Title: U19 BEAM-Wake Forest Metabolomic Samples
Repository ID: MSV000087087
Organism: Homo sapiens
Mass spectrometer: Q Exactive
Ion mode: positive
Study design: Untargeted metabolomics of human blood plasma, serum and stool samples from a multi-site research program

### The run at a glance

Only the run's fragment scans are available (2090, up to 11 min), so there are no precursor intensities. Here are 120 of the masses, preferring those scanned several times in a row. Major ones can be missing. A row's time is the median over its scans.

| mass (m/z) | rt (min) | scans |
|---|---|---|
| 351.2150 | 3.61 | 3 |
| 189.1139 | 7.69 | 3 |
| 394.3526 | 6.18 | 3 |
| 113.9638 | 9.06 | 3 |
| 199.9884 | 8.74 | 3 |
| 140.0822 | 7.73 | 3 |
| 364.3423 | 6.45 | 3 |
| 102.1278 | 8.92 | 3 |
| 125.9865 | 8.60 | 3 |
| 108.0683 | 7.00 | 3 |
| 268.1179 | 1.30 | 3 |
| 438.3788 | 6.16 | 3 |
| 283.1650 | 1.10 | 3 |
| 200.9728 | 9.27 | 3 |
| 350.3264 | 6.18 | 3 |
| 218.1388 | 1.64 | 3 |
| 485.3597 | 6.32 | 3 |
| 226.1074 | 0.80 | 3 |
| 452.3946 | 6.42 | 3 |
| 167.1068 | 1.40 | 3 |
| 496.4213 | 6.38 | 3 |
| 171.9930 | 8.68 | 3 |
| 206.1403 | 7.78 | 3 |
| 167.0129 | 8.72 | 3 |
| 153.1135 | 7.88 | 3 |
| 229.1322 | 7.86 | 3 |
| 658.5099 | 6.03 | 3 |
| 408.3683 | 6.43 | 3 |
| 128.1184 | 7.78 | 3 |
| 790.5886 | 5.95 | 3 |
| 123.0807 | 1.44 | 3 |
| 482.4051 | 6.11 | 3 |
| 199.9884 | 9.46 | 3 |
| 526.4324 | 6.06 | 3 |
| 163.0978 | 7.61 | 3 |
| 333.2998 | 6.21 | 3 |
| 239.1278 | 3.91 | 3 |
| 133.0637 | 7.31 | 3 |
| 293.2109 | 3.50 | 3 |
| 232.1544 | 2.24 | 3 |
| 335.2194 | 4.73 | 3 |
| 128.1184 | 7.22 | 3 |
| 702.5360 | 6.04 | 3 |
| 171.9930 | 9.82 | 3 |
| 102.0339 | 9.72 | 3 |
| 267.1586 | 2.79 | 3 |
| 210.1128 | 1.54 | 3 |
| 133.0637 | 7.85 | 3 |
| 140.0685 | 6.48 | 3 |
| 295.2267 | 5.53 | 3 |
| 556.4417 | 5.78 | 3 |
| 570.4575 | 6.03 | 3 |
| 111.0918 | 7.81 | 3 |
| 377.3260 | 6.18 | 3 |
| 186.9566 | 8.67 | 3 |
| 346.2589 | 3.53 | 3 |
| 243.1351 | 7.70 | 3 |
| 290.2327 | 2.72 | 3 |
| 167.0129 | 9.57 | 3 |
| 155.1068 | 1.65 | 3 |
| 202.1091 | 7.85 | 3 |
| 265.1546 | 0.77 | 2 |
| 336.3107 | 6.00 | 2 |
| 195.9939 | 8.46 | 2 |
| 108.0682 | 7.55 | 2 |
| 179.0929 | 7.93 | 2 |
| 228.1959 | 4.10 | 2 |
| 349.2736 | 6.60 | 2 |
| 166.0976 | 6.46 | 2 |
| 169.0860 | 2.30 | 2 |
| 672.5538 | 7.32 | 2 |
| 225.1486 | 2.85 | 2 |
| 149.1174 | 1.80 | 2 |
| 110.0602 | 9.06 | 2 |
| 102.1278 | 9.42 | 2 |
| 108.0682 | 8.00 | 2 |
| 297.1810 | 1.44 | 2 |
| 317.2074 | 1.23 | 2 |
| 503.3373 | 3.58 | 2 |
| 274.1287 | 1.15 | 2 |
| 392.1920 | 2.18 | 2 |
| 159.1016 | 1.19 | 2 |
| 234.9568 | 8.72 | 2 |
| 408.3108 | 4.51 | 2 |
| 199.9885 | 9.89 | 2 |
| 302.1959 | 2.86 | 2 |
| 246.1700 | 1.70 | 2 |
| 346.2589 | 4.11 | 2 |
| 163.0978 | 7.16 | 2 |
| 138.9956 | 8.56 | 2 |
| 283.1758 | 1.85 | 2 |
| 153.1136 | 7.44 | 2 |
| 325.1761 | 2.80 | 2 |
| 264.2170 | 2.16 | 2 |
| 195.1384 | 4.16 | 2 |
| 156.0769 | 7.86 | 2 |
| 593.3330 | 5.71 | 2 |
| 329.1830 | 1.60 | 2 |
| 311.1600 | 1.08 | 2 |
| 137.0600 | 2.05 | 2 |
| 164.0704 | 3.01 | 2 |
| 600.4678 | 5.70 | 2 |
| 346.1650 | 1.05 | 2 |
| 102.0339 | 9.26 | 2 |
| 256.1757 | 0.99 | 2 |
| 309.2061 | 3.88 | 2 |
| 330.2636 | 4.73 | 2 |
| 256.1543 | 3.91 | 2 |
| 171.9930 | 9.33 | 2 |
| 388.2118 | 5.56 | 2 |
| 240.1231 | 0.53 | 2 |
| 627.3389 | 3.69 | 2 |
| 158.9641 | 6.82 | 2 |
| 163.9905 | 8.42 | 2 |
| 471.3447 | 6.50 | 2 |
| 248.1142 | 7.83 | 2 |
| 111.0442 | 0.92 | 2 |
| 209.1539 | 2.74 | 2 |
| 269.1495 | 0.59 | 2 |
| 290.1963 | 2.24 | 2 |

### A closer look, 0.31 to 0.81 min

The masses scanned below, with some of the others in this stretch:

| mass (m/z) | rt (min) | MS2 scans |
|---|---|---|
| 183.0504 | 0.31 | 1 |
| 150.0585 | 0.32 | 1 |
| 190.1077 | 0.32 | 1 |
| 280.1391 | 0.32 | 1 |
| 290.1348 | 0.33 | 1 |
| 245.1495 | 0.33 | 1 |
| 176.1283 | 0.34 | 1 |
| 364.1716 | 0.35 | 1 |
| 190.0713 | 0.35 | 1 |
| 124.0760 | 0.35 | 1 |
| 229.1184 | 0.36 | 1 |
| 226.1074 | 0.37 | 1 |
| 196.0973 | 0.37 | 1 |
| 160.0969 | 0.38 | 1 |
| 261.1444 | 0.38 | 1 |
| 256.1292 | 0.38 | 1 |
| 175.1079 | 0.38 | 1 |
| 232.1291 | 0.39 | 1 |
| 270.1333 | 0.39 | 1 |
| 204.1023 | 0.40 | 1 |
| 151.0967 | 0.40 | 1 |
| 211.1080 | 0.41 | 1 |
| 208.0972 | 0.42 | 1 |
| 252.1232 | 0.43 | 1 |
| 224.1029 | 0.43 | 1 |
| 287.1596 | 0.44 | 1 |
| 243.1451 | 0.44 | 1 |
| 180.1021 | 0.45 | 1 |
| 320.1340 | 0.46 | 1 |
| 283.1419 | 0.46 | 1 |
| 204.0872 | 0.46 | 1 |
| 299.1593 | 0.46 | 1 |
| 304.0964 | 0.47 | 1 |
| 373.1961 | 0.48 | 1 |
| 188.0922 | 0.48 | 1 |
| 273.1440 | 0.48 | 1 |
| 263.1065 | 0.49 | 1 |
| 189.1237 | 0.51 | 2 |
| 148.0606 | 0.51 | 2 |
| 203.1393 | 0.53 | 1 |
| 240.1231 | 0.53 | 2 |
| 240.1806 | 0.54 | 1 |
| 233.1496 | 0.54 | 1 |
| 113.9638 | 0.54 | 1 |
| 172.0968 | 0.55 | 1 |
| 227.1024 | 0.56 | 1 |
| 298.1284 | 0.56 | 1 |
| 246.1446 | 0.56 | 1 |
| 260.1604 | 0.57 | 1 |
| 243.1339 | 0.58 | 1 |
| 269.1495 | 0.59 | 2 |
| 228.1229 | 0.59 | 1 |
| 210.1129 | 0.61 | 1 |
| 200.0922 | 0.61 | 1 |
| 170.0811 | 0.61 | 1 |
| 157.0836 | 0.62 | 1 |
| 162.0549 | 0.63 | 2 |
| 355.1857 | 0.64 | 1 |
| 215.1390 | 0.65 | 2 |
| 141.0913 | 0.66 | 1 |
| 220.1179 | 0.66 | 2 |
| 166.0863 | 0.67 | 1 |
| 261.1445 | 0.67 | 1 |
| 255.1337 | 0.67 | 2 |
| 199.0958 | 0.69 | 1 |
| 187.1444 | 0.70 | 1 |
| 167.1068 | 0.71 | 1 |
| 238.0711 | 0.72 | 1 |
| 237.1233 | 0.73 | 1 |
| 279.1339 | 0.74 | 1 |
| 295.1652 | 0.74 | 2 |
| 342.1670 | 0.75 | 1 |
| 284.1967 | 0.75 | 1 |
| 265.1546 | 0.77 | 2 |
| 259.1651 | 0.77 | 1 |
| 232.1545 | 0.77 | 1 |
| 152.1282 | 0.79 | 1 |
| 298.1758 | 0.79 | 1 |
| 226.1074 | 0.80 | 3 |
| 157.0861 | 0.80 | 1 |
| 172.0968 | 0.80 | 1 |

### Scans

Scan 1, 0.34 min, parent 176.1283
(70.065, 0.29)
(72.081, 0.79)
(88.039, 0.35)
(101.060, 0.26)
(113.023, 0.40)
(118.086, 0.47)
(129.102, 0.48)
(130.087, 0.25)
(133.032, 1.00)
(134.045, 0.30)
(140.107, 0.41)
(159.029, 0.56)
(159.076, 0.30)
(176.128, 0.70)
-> Likely formula C8H17NO3 ([M+H]+, ion C8H18NO3+).
Annotated peaks:
- 70.065 C4H8N+
- 72.081 C4H10N+
- 88.039 C3H6NO2+
- 101.060 C5H9O2+
- 118.086 C5H12NO2+
- 130.087 C6H12NO2+
- 140.107 C8H14NO+
- 176.128 precursor
Candidates for C8H17NO3 [M+H]+, with the chance of each:
- 5-(2-hydroxypropylamino)pentanoic acid, CC(O)CNCCCCC(=O)O: 0.33
- 5-(1-hydroxypropan-2-ylamino)pentanoic acid, CC(CO)NCCCCC(=O)O: 0.06
- not listed: 0.61

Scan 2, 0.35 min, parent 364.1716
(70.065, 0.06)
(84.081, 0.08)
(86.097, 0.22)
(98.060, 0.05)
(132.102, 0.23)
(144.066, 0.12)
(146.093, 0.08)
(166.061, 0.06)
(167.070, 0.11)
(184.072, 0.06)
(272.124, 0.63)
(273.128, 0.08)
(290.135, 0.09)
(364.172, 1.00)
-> Formula candidates: C14H26N3O8+ 0.68. The first would be C14H25N3O8 as [M+H]+. If C14H26N3O8+: assigned ions: 290.135 C11H20N3O6+, 272.124 C11H18N3O5+, 167.070 C9H11O3+, 166.061 C7H8N3O2+, 146.093 C5H12N3O2+, 144.066 C6H10NO3+, 132.102 C6H14NO2+, 98.060 C5H8NO+, 86.097 C5H12N+, 84.081 C5H10N+, 70.065 C4H8N+.

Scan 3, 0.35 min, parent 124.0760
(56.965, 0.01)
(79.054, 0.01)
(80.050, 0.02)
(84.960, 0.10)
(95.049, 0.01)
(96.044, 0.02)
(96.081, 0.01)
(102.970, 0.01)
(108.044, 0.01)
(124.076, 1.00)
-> Tentative composition C7H10NO+. This scan alone may not settle the call.

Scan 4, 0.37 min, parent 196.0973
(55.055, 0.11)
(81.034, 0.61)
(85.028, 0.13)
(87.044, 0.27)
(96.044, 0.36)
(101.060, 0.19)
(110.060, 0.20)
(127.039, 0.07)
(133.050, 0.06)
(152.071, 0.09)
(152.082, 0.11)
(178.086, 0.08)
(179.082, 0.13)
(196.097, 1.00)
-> Mass differences fit H2O to 178.086. Formula candidates: C10H14NO3+ 0.82. The first would be C10H13NO3 as [M+H]+. If C10H14NO3+: fragment formulas: 178.086 C10H12NO2+, 152.071 C8H10NO2+, 127.039 C6H7O3+, 110.060 C6H8NO+, 101.060 C5H9O2+, 96.044 C5H6NO+, 87.044 C4H7O2+, 85.028 C4H5O2+, 81.034 C5H5O+, 55.055 C4H7+.

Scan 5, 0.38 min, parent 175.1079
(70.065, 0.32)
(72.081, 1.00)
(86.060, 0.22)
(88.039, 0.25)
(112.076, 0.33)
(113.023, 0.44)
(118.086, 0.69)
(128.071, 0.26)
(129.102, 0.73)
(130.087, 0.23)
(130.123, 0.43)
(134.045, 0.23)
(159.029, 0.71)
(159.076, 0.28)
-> [M+H]+ of C7H14N2O3; probably Gly-Val, CC(C)C(NC(=O)CN)C(=O)O or a near isomer. Likely class: Carboxylic acids and derivatives.
Annotated peaks:
- 70.065 C4H8N+
- 72.081 C4H10N+
- 86.060 C4H8NO+
- 88.039 C3H6NO2+
- 112.076 C6H10NO+
- 118.086 C5H12NO2+
- 128.071 C6H10NO2+
- 129.102 C6H13N2O+
- 130.087 C6H12NO2+
- 159.076 C6H11N2O3+

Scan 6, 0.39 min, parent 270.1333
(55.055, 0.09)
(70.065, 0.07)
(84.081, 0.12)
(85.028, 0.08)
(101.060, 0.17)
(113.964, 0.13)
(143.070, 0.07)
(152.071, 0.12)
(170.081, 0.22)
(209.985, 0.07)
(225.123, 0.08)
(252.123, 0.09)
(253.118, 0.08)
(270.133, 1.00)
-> Tentative composition C13H20NO5+. Another ion of the same compound would help confirm this.
Annotated peaks:
- 55.055 C4H7+
- 70.065 C4H8N+
- 84.081 C5H10N+
- 85.028 C4H5O2+
- 101.060 C5H9O2+
- 143.070 C7H11O3+
- 152.071 C8H10NO2+
- 170.081 C8H12NO3+
- 252.123 C13H18NO4+
- 270.133 precursor

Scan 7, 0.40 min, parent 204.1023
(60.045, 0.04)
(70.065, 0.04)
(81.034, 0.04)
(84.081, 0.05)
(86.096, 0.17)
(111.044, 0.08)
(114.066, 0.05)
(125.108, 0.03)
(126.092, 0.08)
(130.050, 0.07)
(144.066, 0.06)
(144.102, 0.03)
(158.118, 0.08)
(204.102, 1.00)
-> Tentative composition C12H14NO2+.

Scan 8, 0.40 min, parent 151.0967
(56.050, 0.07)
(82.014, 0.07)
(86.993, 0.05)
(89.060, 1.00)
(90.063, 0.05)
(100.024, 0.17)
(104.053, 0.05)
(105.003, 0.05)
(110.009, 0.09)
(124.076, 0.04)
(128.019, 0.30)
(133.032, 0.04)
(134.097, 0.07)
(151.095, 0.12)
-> Tentatively Triethylene glycol, OCCOCCOCCO or a related isomer (C6H14O4, [M+H]+). Likely class: Organooxygen compounds.
Annotated peaks:
- 89.060 C4H9O2+
- 151.095 precursor
Candidates for C6H14O4 [M+H]+, with the chance of each:
- Triethylene glycol, OCCOCCOCCO: 0.45
- not listed: 0.55

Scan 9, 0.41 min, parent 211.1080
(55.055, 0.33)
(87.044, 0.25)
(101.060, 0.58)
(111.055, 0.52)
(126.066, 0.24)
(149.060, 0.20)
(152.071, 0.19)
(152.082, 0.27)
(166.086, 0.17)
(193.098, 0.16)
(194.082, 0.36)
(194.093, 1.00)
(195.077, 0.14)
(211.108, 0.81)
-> Tentative composition C10H15N2O3+.
Annotated peaks:
- 55.055 C4H7+
- 87.044 C4H7O2+
- 101.060 C5H9O2+
- 111.055 C5H7N2O+
- 149.060 C9H9O2+
- 152.071 C8H10NO2+
- 166.086 C9H12NO2+
- 193.098 C10H13N2O2+
- 194.082 C10H12NO3+
- 195.077 C9H11N2O3+
- 211.108 precursor

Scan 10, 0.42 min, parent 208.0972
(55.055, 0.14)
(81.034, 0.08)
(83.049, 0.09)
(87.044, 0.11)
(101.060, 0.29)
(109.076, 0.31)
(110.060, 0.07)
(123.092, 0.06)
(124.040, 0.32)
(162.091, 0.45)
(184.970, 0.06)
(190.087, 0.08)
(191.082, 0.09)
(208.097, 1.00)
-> Ion formula C11H14NO3+; adduct and structure open.
Annotated peaks:
- 55.055 C4H7+
- 81.034 C5H5O+
- 83.049 C5H7O+
- 87.044 C4H7O2+
- 101.060 C5H9O2+
- 110.060 C6H8NO+
- 124.040 C6H6NO2+
- 162.091 C10H12NO+
- 190.087 C11H12NO2+
- 208.097 precursor

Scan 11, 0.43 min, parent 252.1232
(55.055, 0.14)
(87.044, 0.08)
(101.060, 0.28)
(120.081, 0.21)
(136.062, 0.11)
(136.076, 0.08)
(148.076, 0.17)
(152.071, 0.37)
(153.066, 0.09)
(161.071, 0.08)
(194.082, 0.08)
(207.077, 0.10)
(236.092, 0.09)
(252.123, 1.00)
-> Ion formula C13H18NO4+; adduct and structure open.
Annotated peaks:
- 55.055 C4H7+
- 87.044 C4H7O2+
- 101.060 C5H9O2+
- 120.081 C8H10N+
- 136.076 C8H10NO+
- 148.076 C9H10NO+
- 152.071 C8H10NO2+
- 194.082 C10H12NO3+
- 236.092 C12H14NO4+
- 252.123 precursor

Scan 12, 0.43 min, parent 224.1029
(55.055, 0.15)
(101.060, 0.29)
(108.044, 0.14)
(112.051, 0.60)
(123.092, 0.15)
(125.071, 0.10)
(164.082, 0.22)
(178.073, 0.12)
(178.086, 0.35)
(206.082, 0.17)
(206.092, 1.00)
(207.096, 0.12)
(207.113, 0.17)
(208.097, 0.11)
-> Ion formula C10H14N3O3+; adduct and structure open.
Annotated peaks:
- 55.055 C4H7+
- 101.060 C5H9O2+
- 108.044 C6H6NO+
- 112.051 C4H6N3O+
- 123.092 C7H11N2+
- 125.071 C6H9N2O+
- 164.082 C8H10N3O+
- 178.073 C9H10N2O2+•
- 206.092 C10H12N3O2+

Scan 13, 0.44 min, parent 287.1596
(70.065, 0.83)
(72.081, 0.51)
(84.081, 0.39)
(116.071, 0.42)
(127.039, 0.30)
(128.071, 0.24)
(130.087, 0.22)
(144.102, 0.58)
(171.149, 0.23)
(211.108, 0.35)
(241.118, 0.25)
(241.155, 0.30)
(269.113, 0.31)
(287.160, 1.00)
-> Tentative composition C13H23N2O5+. Likely class: Carboxylic acids and derivatives.
Annotated peaks:
- 70.065 C4H8N+
- 72.081 C4H10N+
- 84.081 C5H10N+
- 116.071 C5H10NO2+
- 127.039 C6H7O3+
- 128.071 C6H10NO2+
- 130.087 C6H12NO2+
- 144.102 C7H14NO2+
- 171.149 C9H19N2O+
- 211.108 C10H15N2O3+
- 241.118 C11H17N2O4+
- 241.155 C12H21N2O3+
- 287.160 precursor

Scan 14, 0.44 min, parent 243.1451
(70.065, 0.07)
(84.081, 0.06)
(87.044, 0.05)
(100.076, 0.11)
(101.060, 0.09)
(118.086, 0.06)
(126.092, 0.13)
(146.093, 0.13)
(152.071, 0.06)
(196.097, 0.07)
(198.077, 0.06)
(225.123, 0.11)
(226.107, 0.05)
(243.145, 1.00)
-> C10H19N4O3+ fits the precursor's mass; [M+H]+ of C10H18N4O3. Structure not assigned.
Annotated peaks:
- 70.065 C4H8N+
- 84.081 C5H10N+
- 87.044 C4H7O2+
- 100.076 C5H10NO+
- 101.060 C5H9O2+
- 118.086 C5H12NO2+
- 126.092 C7H12NO+
- 146.093 C5H12N3O2+
- 152.071 C8H10NO2+
- 243.145 precursor

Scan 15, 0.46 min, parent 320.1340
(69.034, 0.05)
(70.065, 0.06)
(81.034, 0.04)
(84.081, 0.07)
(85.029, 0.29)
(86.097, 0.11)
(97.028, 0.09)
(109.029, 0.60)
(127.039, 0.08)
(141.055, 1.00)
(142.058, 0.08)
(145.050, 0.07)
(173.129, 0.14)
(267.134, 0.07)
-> Ion formula C13H22NO8+; adduct and structure open. Likely class: Organooxygen compounds.
Annotated peaks:
- 69.034 C4H5O+
- 81.034 C5H5O+
- 85.029 C4H5O2+
- 97.028 C5H5O2+
- 109.029 C6H5O2+
- 127.039 C6H7O3+
- 141.055 C7H9O3+
- 145.050 C6H9O4+

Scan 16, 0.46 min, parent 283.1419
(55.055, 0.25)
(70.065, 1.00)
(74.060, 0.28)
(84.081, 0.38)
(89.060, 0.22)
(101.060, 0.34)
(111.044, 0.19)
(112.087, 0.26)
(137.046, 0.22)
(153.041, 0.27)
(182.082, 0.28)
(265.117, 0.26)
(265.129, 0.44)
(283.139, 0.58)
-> Low-mass fragments fit 137.046 C5H5N4O+, 112.087 C5H10N3+, 111.044 C6H7O2+, 101.060 C5H9O2+, 89.060 C4H9O2+, 84.081 C5H10N+, 74.060 C3H8NO+, 70.065 C4H8N+, 55.055 C4H7+.

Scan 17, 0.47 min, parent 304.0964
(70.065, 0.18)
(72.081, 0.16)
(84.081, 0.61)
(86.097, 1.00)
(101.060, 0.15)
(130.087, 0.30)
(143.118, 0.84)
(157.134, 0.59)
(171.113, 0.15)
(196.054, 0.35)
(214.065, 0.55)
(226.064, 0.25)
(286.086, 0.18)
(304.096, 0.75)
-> Mass differences fit H2O to 286.086. Formula candidates: C11H18N3O5S+ 0.66. The first would be C11H17N3O5S as [M+H]+. If C11H18N3O5S+: assigned product ions: 286.086 C11H16N3O4S+, 226.064 C9H12N3O2S+, 214.065 C8H12N3O2S+, 196.054 C8H10N3OS+, 171.113 C8H15N2O2+, 157.134 C8H17N2O+, 143.118 C7H15N2O+, 130.087 C6H12NO2+, 101.060 C5H9O2+, 86.097 C5H12N+, 84.081 C5H10N+, 72.081 C4H10N+, 70.065 C4H8N+.

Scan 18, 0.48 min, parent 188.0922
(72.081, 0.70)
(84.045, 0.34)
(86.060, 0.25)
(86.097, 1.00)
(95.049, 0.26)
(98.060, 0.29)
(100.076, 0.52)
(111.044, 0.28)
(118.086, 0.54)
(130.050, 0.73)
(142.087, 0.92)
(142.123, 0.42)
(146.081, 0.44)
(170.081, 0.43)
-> Likely formula C8H13NO4 ([M+H]+, ion C8H14NO4+).
Annotated peaks:
- 72.081 C4H10N+
- 84.045 C4H6NO+
- 86.060 C4H8NO+
- 86.097 C5H12N+
- 95.049 C6H7O+
- 98.060 C5H8NO+
- 100.076 C5H10NO+
- 111.044 C6H7O2+
- 118.086 C5H12NO2+
- 130.050 C5H8NO3+
- 142.087 C7H12NO2+
- 146.081 C6H12NO3+
- 170.081 C8H12NO3+

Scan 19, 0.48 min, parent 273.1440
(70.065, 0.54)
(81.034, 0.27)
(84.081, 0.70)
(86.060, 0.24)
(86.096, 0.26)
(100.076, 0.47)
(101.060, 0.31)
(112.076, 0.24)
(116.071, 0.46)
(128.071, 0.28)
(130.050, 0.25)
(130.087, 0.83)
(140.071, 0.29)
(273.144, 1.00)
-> Tentative composition C12H21N2O5+. Likely class: Carboxylic acids and derivatives.
Annotated peaks:
- 70.065 C4H8N+
- 81.034 C5H5O+
- 84.081 C5H10N+
- 86.060 C4H8NO+
- 86.096 C5H12N+
- 100.076 C5H10NO+
- 101.060 C5H9O2+
- 112.076 C6H10NO+
- 116.071 C5H10NO2+
- 128.071 C6H10NO2+
- 130.050 C5H8NO3+
- 130.087 C6H12NO2+
- 140.071 C7H10NO2+
- 273.144 precursor

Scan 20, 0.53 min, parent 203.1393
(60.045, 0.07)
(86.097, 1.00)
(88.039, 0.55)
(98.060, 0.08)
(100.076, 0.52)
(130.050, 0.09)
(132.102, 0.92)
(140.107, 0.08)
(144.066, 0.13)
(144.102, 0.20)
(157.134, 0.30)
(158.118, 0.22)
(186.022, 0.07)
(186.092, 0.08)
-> Likely formula C9H18N2O3 ([M+H]+, ion C9H19N2O3+). Likely class: Carboxylic acids and derivatives.
Annotated peaks:
- 60.045 C2H6NO+
- 86.097 C5H12N+
- 88.039 C3H6NO2+
- 98.060 C5H8NO+
- 100.076 C5H10NO+
- 130.050 C5H8NO3+
- 132.102 C6H14NO2+
- 140.107 C8H14NO+
- 144.066 C6H10NO3+
- 144.102 C7H14NO2+
- 157.134 C8H17N2O+
- 158.118 C8H16NO2+
Candidates for C9H18N2O3 [M+H]+, with the chance of each:
- Ala-Leu, CC(C)CC(NC(=O)C(C)N)C(=O)O: 0.11
- Ala-Ile, CCC(C)C(NC(=O)C(C)N)C(=O)O: 0.08
- not listed: 0.81

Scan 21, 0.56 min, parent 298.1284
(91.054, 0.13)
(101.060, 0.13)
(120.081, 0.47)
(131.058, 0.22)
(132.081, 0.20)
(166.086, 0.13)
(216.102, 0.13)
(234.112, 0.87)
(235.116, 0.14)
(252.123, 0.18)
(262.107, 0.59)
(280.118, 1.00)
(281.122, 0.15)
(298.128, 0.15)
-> Likely formula C14H19NO6 ([M+H]+, ion C14H20NO6+). Likely class: Carboxylic acids and derivatives.
Annotated peaks:
- 91.054 C7H7+
- 101.060 C5H9O2+
- 120.081 C8H10N+
- 132.081 C9H10N+
- 166.086 C9H12NO2+
- 216.102 C13H14NO2+
- 234.112 C13H16NO3+
- 252.123 C13H18NO4+
- 262.107 C14H16NO4+
- 280.118 C14H18NO5+
- 298.128 precursor
Candidates for C14H19NO6 [M+H]+, with the chance of each:
- O=C(O)C(Cc1ccccc1)NCC1(O)OCC(O)C1O: 0.24
- O=C(O)C(Cc1ccccc1)NCC(=O)C(O)C(O)CO: 0.19
- not listed: 0.57

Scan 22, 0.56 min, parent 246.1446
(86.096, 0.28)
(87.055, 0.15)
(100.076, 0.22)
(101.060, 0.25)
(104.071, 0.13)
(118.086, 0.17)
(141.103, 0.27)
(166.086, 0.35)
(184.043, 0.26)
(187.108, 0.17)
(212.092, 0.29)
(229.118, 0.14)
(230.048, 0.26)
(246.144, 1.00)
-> Likely formula C10H19N3O4 ([M+H]+, ion C10H20N3O4+). Likely class: Carboxylic acids and derivatives.
Annotated peaks:
- 86.096 C5H12N+
- 87.055 C3H7N2O+
- 100.076 C5H10NO+
- 101.060 C5H9O2+
- 104.071 C4H10NO2+
- 118.086 C5H12NO2+
- 141.103 C7H13N2O+
- 166.086 C9H12NO2+
- 187.108 C8H15N2O3+
- 229.118 C10H17N2O4+
- 246.144 precursor
Candidates for C10H19N3O4 [M+H]+, with the chance of each:
- Asparaginyl-Isoleucine, CCC(C)C(NC(=O)C(N)CC(N)=O)C(=O)O: 0.11
- Asn-Leu, CC(C)CC(NC(=O)C(N)CC(N)=O)C(=O)O: 0.05
- not listed: 0.84

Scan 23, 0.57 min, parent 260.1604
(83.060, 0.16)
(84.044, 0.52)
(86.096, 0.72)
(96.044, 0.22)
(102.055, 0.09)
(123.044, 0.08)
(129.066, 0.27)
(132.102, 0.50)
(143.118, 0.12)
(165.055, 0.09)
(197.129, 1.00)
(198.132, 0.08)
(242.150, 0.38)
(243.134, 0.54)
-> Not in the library, but it fragments like gamma-Glutamylleucine (CC(C)CC(N=C(O)CCC(N)C(=O)O)C(=O)O) offset by -0.9840 = +HN -O. So [M+H]+ of C11H21N3O4. Treat the relationship as a lead only.
Annotated peaks:
- 83.060 C4H7N2+
- 84.044 C4H6NO+
- 86.096 C5H12N+
- 102.055 C4H8NO2+
- 129.066 C5H9N2O2+
- 132.102 C6H14NO2+
- 197.129 C10H17N2O2+
- 242.150 C11H20N3O3+
- 243.134 C11H19N2O4+

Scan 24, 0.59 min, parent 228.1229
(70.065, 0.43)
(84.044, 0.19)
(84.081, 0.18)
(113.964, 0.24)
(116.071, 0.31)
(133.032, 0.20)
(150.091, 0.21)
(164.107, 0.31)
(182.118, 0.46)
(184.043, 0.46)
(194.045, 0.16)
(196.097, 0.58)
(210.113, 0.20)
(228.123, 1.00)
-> Likely formula C11H17NO4 ([M+H]+, ion C11H18NO4+). Likely class: Carboxylic acids and derivatives.
Annotated peaks:
- 70.065 C4H8N+
- 84.044 C4H6NO+
- 84.081 C5H10N+
- 116.071 C5H10NO2+
- 150.091 C9H12NO+
- 164.107 C10H14NO+
- 182.118 C10H16NO2+
- 196.097 C10H14NO3+
- 210.113 C11H16NO3+
- 228.123 precursor

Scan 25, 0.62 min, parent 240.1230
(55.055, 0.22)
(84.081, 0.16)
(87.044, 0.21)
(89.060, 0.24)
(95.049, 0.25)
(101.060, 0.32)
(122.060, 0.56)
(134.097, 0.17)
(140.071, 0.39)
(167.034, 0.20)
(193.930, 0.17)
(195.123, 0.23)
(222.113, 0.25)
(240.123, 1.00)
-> Likely formula C12H17NO4 ([M+H]+, ion C12H18NO4+).
Annotated peaks:
- 55.055 C4H7+
- 84.081 C5H10N+
- 87.044 C4H7O2+
- 89.060 C4H9O2+
- 95.049 C6H7O+
- 101.060 C5H9O2+
- 122.060 C7H8NO+
- 134.097 C9H12N+
- 140.071 C7H10NO2+
- 167.034 C8H7O4+
- 222.113 C12H16NO3+
- 240.123 precursor

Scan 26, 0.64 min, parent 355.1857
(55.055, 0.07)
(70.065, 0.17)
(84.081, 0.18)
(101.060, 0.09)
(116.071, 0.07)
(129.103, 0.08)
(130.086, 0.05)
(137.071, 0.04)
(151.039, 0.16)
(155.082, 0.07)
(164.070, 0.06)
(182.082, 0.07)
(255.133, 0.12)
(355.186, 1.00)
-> Formula candidates: C17H27N2O6+ 0.86. The first would be C17H26N2O6 as [M+H]+. If C17H27N2O6+: peaks explained: 255.133 C12H19N2O4+, 182.082 C9H12NO3+, 164.070 C9H10NO2+, 155.082 C7H11N2O2+, 151.039 C8H7O3+, 137.071 C7H9N2O+, 130.086 C6H12NO2+, 129.103 C6H13N2O+, 116.071 C5H10NO2+, 101.060 C5H9O2+, 84.081 C5H10N+, 70.065 C4H8N+, 55.055 C4H7+.

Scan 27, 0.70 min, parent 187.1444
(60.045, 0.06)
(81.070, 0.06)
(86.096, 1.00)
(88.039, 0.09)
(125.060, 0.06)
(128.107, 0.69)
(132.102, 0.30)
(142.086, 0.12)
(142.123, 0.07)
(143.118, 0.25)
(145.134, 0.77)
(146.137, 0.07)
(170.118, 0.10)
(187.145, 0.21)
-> Ion formula C9H19N2O2+; adduct and structure open. Likely class: Carboxylic acids and derivatives.
Annotated peaks:
- 60.045 C2H6NO+
- 81.070 C6H9+
- 86.096 C5H12N+
- 88.039 C3H6NO2+
- 128.107 C7H14NO+
- 132.102 C6H14NO2+
- 142.086 C7H12NO2+
- 142.123 C8H16NO+
- 143.118 C7H15N2O+
- 145.134 C7H17N2O+
- 170.118 C9H16NO2+
- 187.145 precursor

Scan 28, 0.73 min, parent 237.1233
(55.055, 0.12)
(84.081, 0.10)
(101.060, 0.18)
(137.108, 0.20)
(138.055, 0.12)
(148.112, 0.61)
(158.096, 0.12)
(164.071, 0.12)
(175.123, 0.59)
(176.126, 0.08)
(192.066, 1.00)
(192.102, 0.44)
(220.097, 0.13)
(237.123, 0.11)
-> Ion formula C12H17N2O3+; adduct and structure open.
Annotated peaks:
- 55.055 C4H7+
- 84.081 C5H10N+
- 101.060 C5H9O2+
- 137.108 C8H13N2+
- 138.055 C7H8NO2+
- 148.112 C10H14N+
- 158.096 C11H12N+
- 164.071 C9H10NO2+
- 175.123 C11H15N2+
- 192.066 C10H10NO3+
- 192.102 C11H14NO2+
- 220.097 C12H14NO3+
- 237.123 precursor
Candidates for C12H18N2O4 [M+H-H2O]+, with the chance of each:
- pyrraline, NC(CCCCn1c(C=O)ccc1CO)C(=O)O: 0.15
- not listed: 0.85

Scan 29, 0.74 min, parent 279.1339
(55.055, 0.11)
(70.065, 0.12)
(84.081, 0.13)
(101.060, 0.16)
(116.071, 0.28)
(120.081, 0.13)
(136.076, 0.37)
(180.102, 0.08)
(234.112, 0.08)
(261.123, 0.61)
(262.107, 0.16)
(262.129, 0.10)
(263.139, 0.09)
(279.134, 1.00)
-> Likely formula C14H18N2O4 ([M+H]+, ion C14H19N2O4+). Likely class: Carboxylic acids and derivatives.
Annotated peaks:
- 55.055 C4H7+
- 70.065 C4H8N+
- 84.081 C5H10N+
- 101.060 C5H9O2+
- 116.071 C5H10NO2+
- 120.081 C8H10N+
- 136.076 C8H10NO+
- 180.102 C10H14NO2+
- 234.112 C13H16NO3+
- 261.123 C14H17N2O3+
- 262.107 C14H16NO4+
- 279.134 precursor

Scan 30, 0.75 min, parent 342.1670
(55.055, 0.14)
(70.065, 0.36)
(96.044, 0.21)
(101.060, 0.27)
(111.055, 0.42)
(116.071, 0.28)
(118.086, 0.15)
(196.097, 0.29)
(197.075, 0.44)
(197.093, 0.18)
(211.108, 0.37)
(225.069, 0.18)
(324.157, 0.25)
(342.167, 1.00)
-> Tentative composition C15H24N3O6+.
Annotated peaks:
- 55.055 C4H7+
- 70.065 C4H8N+
- 96.044 C5H6NO+
- 101.060 C5H9O2+
- 111.055 C5H7N2O+
- 116.071 C5H10NO2+
- 118.086 C5H12NO2+
- 196.097 C10H14NO3+
- 197.093 C9H13N2O3+
- 211.108 C10H15N2O3+
- 324.157 C15H22N3O5+
- 342.167 precursor

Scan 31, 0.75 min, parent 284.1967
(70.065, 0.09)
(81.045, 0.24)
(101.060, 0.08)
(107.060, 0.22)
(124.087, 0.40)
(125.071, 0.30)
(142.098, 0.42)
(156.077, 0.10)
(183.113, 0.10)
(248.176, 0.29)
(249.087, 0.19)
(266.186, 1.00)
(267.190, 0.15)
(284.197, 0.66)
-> Likely formula C14H25N3O3 ([M+H]+, ion C14H26N3O3+).
Annotated peaks:
- 70.065 C4H8N+
- 81.045 C4H5N2+
- 101.060 C5H9O2+
- 107.060 C6H7N2+
- 124.087 C6H10N3+
- 125.071 C6H9N2O+
- 142.098 C6H12N3O+
- 156.077 C6H10N3O2+
- 183.113 C9H15N2O2+
- 248.176 C14H22N3O+
- 266.186 C14H24N3O2+
- 284.197 precursor
Candidates for C14H25N3O3 [M+H]+, with the chance of each:
- CCCCCC(O)CC(=O)NC(CO)Cc1cnc[nH]1 (in silico): 0.06
- O=C(CCCCCCCO)NC(CO)Cc1cnc[nH]1 (in silico): 0.03
- CCC(O)CCCCC(=O)NC(CO)Cc1cnc[nH]1 (in silico): 0.03
- not listed: 0.88

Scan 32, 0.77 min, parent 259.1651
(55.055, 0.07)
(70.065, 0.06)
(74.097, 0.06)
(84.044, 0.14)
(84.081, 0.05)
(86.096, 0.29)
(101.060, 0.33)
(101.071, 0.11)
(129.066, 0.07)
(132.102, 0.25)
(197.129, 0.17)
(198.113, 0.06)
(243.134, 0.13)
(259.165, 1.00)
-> Ion formula C12H23N2O4+; adduct and structure open. Likely class: Carboxylic acids and derivatives.
Annotated peaks:
- 55.055 C4H7+
- 70.065 C4H8N+
- 74.097 C4H12N+
- 84.044 C4H6NO+
- 84.081 C5H10N+
- 86.096 C5H12N+
- 101.060 C5H9O2+
- 101.071 C4H9N2O+
- 129.066 C5H9N2O2+
- 132.102 C6H14NO2+
- 197.129 C10H17N2O2+
- 198.113 C10H16NO3+
- 243.134 C11H19N2O4+
- 259.165 precursor

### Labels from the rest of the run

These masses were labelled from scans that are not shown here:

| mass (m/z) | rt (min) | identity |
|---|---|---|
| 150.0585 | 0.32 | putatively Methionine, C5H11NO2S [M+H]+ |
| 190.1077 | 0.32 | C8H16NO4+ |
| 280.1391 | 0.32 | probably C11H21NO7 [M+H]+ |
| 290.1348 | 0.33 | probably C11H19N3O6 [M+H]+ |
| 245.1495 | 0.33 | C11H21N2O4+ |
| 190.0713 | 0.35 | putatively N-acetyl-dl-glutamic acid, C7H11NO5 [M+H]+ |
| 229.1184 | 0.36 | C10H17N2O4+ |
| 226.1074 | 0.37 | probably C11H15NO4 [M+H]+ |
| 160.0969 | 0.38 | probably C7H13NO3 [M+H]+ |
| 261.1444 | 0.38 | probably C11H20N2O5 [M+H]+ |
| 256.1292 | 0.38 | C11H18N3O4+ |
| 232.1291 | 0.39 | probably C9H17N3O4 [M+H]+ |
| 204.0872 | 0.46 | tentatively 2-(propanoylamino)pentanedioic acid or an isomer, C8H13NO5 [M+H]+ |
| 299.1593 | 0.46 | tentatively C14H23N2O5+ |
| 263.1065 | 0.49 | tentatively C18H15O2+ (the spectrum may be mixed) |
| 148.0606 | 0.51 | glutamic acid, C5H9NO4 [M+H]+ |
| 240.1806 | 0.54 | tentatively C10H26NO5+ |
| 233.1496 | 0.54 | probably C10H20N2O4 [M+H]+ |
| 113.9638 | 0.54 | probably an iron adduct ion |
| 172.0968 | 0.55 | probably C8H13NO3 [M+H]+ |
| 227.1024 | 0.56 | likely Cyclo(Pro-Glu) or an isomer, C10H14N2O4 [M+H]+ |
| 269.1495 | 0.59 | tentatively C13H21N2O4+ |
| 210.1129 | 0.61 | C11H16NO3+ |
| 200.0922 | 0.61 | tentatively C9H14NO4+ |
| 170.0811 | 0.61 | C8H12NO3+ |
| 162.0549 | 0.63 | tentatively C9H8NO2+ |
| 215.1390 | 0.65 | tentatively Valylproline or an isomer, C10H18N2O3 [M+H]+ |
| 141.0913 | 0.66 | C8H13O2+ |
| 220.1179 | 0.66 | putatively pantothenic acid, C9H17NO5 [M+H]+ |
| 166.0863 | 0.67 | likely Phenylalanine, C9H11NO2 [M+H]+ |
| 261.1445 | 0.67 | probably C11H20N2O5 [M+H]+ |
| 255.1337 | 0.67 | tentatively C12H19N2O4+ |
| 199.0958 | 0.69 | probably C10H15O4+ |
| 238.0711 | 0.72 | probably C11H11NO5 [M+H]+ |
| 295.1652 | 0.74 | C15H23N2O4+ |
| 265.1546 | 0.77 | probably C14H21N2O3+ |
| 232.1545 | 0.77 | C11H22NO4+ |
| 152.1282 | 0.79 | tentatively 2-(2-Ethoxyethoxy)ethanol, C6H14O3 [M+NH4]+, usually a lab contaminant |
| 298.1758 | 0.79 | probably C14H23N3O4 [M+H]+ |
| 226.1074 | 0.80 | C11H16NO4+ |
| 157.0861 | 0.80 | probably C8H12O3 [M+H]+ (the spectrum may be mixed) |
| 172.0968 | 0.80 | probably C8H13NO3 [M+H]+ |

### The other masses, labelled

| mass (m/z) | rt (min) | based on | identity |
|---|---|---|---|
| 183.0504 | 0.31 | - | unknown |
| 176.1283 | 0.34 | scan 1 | probably C8H17NO3 [M+H]+ |
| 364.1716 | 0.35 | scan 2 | unknown |
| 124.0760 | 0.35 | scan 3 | tentatively C7H10NO+ |
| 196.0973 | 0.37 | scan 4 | unknown |
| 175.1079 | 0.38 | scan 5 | likely Gly-Val or an isomer, C7H14N2O3 [M+H]+ |
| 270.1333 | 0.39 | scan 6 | tentatively C13H20NO5+ |
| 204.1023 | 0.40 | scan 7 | tentatively C12H14NO2+ |
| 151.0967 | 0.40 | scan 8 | tentatively Triethylene glycol or an isomer, C6H14O4 [M+H]+, usually a lab contaminant |
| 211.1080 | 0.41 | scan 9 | tentatively C10H15N2O3+ |
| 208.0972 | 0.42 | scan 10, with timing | probably [M+H-H2O]+ of the molecule that gives 226.1074 (C11H15NO4) |
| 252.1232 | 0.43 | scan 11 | C13H18NO4+ |
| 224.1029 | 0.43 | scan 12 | C10H14N3O3+ |
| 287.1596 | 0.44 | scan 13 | tentatively C13H23N2O5+ |
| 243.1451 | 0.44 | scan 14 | probably C10H18N4O3 [M+H]+ |
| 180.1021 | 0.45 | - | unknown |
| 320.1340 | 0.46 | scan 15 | C13H22NO8+ |
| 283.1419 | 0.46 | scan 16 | unknown |
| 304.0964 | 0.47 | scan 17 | unknown |
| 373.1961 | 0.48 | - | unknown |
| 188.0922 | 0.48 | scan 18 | probably C8H13NO4 [M+H]+ |
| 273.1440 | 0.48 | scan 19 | tentatively C12H21N2O5+ |
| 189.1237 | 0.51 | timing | probably [M+NH4]+ of the molecule that gives 172.0968 (C8H13NO3) |
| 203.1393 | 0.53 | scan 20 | probably C9H18N2O3 [M+H]+ |
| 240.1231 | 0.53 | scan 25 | probably C12H17NO4 [M+H]+ |
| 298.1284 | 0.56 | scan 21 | probably C14H19NO6 [M+H]+ |
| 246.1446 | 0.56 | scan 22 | probably C10H19N3O4 [M+H]+ |
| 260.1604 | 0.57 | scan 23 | probably C11H21N3O4 [M+H]+ |
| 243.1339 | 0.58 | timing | probably [M+H-NH3]+ of the molecule that gives 260.1604 (C11H21N3O4) |
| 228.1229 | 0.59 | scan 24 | probably C11H17NO4 [M+H]+ |
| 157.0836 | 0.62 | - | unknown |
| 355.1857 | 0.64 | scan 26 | unknown |
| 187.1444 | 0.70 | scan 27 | C9H19N2O2+ |
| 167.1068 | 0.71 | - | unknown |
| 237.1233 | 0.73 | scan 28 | C12H17N2O3+ |
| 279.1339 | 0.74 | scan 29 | probably C14H18N2O4 [M+H]+ |
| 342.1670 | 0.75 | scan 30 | tentatively C15H24N3O6+ |
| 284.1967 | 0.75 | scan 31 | probably C14H25N3O3 [M+H]+ |
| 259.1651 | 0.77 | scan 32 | C12H23N2O4+ |

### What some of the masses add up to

- At 0.37 min, 2 masses probably come from one molecule, C11H15NO4: 226.1074 [M+H]+ and 208.0972 [M+H-H2O]+.
- At 0.55 min, 2 masses probably come from one molecule, C8H13NO3: 172.0968 [M+H]+ and 189.1237 [M+NH4]+.
- At 0.57 min, 2 masses probably come from one molecule, C11H21N3O4: 260.1604 [M+H]+ and 243.1339 [M+H-NH3]+.